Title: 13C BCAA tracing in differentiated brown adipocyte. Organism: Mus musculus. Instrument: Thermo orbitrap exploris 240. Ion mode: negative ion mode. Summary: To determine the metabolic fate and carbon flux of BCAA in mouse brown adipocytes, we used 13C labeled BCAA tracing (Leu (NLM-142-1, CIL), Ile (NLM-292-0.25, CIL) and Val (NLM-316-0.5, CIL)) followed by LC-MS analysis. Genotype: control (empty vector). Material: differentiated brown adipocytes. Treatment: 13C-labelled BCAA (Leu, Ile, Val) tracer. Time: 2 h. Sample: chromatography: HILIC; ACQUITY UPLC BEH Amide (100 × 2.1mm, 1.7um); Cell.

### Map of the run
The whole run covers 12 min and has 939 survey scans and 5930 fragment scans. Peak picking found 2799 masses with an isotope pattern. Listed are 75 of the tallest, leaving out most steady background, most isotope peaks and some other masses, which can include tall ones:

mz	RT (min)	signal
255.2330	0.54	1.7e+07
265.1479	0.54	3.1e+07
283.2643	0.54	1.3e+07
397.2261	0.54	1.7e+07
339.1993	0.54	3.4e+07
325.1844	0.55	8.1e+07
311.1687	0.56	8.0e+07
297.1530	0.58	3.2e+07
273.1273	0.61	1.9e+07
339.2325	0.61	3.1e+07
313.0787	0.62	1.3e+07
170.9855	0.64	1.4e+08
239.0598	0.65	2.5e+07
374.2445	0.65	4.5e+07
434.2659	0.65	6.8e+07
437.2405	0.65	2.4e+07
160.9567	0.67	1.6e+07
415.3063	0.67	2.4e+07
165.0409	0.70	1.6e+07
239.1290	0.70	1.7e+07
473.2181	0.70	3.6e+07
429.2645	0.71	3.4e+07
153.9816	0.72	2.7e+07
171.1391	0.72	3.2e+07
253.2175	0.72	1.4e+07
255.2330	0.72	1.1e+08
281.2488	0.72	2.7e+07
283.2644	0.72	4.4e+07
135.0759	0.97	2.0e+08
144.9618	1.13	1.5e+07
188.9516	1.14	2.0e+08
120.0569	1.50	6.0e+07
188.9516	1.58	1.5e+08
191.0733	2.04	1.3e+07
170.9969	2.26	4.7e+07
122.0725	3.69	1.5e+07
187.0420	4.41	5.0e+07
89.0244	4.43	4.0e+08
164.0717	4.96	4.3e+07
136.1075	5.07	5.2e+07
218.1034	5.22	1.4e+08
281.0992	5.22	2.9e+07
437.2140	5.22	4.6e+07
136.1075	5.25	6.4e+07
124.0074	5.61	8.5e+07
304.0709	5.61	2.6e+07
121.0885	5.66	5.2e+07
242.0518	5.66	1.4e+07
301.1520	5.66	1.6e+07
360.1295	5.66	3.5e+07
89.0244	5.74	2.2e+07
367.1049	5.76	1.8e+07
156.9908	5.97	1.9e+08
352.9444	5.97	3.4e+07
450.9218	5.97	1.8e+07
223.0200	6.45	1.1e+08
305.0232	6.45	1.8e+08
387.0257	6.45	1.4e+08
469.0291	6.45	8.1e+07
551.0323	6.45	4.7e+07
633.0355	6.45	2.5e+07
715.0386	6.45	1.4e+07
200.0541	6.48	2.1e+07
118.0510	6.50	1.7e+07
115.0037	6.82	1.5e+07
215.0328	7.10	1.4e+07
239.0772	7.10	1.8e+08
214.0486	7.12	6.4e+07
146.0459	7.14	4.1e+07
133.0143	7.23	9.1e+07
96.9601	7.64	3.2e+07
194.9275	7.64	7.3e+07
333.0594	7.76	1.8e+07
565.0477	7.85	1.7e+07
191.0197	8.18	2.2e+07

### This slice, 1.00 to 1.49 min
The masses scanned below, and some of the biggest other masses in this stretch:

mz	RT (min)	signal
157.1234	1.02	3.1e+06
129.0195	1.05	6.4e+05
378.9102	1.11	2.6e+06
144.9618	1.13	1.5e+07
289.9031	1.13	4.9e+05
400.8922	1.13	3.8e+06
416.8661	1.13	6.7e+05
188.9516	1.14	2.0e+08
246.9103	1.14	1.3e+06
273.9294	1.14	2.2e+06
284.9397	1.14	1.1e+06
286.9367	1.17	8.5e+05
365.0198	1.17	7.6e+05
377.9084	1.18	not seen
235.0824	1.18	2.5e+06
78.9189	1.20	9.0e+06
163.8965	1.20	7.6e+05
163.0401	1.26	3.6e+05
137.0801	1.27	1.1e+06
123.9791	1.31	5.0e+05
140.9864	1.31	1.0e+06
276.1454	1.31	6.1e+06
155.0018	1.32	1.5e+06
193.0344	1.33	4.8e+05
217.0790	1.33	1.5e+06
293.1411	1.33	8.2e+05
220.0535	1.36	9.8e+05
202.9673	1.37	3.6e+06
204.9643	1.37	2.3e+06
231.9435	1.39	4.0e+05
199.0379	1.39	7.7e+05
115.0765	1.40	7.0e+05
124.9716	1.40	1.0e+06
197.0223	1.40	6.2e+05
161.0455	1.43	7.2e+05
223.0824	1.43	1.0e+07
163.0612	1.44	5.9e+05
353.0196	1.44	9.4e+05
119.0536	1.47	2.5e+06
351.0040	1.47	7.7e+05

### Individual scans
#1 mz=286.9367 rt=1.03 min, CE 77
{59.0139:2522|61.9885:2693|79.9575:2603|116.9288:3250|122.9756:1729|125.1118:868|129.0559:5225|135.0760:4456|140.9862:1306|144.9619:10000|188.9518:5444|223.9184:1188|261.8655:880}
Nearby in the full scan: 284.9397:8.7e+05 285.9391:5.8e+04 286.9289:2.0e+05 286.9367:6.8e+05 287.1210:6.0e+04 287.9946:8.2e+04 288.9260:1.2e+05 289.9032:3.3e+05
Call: Likely inorganic or metal-containing ion. A better scan would help confirm this. (p = 0.78)

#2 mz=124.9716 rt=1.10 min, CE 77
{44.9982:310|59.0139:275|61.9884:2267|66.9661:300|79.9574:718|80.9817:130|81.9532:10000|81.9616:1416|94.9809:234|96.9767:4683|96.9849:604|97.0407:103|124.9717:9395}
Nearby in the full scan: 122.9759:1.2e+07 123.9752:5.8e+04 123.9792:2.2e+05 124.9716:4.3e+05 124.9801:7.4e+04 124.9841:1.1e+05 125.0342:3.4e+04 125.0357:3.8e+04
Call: Likely inorganic or metal-containing ion. (p = 0.80)

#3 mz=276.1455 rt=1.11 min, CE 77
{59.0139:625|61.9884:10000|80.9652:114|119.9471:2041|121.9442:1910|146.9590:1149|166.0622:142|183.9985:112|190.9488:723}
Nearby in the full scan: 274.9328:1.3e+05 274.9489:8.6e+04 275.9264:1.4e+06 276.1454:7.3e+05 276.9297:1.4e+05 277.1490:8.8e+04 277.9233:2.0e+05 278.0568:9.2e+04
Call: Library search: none. Tentative formulas, best first: C12H22NO6-, score 0.57. Fragments with one fitting formula: 59.0139 C2H3O2-. The spectrum may be mixed.

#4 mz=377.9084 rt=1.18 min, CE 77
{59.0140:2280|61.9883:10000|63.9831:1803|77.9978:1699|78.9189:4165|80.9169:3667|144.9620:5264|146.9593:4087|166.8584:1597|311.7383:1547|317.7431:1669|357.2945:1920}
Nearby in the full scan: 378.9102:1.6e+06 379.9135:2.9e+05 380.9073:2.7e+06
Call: Likely inorganic or metal-containing ion. (p = 0.80)

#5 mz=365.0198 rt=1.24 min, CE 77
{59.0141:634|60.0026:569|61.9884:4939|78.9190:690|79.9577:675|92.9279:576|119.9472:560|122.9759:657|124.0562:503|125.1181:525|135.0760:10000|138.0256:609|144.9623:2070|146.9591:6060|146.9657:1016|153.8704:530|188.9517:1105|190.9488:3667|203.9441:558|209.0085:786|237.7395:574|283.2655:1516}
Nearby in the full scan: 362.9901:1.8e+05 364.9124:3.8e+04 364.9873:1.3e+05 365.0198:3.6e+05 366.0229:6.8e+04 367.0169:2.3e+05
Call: Likely inorganic or metal-containing ion. A better scan would help confirm this. (p = 0.78)

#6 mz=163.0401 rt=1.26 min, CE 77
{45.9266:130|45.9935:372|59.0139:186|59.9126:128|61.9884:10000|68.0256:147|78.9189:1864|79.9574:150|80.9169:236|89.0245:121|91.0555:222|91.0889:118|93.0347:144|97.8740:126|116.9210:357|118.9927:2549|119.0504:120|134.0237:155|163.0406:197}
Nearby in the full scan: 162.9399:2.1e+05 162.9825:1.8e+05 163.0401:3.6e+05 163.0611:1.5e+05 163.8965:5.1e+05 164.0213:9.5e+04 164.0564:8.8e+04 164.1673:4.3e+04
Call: Composition C9H7O3-; not identified further. Some main peaks are unassigned, so the spectrum may be mixed. The spectrum may be mixed.

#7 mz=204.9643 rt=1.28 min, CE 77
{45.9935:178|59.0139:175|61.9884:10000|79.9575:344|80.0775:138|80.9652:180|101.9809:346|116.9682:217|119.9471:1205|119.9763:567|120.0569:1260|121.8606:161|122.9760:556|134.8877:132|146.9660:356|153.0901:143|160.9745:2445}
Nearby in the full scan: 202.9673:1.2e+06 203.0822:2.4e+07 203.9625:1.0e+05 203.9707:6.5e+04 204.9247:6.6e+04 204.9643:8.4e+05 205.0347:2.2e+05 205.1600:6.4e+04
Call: Composition C8H5Cl2O2-; not identified further. The selected precursor is its M+2 isotope peak.

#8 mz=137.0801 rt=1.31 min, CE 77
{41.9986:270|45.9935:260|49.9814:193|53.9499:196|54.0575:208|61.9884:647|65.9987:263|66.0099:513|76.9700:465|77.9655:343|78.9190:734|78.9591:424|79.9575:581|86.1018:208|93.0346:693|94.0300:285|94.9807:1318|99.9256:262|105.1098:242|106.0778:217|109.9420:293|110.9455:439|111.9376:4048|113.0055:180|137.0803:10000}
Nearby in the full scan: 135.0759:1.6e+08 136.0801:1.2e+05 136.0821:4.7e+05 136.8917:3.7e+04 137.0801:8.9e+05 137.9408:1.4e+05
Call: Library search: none. No confident formula.

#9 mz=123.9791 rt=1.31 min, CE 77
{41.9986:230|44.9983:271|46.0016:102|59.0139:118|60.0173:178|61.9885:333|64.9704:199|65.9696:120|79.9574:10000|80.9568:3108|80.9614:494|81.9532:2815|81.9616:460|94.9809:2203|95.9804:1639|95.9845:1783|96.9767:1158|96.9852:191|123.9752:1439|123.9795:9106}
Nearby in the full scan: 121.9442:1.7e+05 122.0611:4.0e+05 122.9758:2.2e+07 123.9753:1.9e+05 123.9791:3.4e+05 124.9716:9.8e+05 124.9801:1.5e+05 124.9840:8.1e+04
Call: Ion C2H3O4S-, likely [M-H]- of C2H4O4S; structure open. The selected precursor is its M+1 isotope peak. (p = 0.93)

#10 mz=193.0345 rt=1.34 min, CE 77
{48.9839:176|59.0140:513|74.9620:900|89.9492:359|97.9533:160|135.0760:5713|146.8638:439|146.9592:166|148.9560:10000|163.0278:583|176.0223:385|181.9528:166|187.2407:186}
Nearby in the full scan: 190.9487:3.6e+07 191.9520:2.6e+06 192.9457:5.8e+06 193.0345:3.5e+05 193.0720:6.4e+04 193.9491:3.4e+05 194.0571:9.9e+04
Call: Likely inorganic or metal-containing ion. (p = 0.80) The spectrum may be mixed.

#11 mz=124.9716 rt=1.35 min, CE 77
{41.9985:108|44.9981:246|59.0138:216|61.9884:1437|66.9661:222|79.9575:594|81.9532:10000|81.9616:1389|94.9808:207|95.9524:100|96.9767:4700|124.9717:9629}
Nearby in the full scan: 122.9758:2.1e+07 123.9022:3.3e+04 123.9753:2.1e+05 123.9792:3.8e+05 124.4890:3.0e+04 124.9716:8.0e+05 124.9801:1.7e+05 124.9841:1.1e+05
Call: Likely inorganic or metal-containing ion. (p = 0.80)

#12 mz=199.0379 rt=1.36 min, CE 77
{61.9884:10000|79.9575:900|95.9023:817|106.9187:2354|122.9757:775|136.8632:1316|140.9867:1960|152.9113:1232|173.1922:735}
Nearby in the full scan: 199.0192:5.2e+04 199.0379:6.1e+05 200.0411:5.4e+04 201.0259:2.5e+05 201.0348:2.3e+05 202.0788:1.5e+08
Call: Likely inorganic or metal-containing ion. (p = 0.80)

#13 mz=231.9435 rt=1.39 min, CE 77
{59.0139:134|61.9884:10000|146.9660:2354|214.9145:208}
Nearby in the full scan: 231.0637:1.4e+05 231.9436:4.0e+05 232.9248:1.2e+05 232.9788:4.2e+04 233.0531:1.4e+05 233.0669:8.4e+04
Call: Likely inorganic or metal-containing ion. (p = 0.80)

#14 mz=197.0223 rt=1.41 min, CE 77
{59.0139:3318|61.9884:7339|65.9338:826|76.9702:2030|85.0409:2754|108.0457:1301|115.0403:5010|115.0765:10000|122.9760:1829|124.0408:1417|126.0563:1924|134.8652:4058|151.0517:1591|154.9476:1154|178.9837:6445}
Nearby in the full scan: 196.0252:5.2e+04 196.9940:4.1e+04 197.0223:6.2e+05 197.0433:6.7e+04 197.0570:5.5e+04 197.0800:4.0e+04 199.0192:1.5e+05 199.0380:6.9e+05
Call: Composition C6H10ClO5-; not identified further. This ion alone may not settle the call. Some main peaks are unassigned, so the spectrum may be mixed.

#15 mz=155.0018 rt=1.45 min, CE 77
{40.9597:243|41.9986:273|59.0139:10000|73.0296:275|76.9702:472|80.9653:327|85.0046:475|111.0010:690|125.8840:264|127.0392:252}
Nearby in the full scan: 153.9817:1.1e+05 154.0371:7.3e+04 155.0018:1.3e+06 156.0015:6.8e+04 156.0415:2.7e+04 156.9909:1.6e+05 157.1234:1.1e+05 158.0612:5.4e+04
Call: Best ion formula, uncertain: C3H7O5S-. A better scan would help confirm this. (p = 0.75).
Peak formulas, by exact mass:
76.9702 CHO2S- loss of C2H6O3
59.0139 C2H3O2- loss of CH4O3S

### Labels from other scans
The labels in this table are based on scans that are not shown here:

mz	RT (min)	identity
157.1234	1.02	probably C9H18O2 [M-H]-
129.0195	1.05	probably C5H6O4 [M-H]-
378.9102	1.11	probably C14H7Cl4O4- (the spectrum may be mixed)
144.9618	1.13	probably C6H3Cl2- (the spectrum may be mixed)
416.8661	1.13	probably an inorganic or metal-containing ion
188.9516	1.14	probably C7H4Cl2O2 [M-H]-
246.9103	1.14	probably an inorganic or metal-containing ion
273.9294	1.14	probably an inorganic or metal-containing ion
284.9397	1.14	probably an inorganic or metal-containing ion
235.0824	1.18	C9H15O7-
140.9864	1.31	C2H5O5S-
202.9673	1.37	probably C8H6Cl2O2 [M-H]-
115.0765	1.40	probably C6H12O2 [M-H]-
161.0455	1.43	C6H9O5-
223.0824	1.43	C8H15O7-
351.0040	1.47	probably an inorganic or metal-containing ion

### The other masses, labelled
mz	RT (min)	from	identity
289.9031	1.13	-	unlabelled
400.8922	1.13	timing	probably [2M+Na-2H]- of the molecule that gives 188.9516 (C7H4Cl2O2)
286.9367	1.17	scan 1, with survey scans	probably an isotope peak of 284.9397
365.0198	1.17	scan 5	probably an inorganic or metal-containing ion
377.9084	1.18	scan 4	probably an inorganic or metal-containing ion (not in the survey scan, so doubtful)
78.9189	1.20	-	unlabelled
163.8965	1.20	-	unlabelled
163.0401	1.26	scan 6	probably C9H7O3- (the spectrum may be mixed)
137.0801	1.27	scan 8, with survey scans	probably an isotope peak of 135.0759
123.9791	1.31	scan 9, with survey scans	probably an isotope peak of 122.9758
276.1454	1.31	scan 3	unlabelled
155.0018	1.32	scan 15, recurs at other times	tentatively C3H7O5S- (perhaps background, or a peak's tail)
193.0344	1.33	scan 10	probably an inorganic or metal-containing ion
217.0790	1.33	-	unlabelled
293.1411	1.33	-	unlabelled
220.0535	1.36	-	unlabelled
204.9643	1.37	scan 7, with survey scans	probably an isotope peak of 202.9673
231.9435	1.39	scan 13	probably an inorganic or metal-containing ion
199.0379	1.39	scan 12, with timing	probably [M+Cl]- of the molecule that gives 223.0824 (C6H12O5)
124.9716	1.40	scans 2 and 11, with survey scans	probably an isotope peak of 122.9758
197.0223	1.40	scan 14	probably C6H10ClO5- (the spectrum may be mixed)
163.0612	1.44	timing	probably [M-H]- of the molecule that gives 223.0824 (C6H12O5)
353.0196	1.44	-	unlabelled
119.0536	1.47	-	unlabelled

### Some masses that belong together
- At 1.14 min, 2 masses probably come from one molecule, C7H4Cl2O2: 188.9516 [M-H]- and 400.8922 [2M+Na-2H]-.
- At 1.43 min, 3 masses probably come from one molecule, C6H12O5: 223.0824 [M+CH3COO]-, 163.0612 [M-H]- and 199.0379 [M+Cl]-.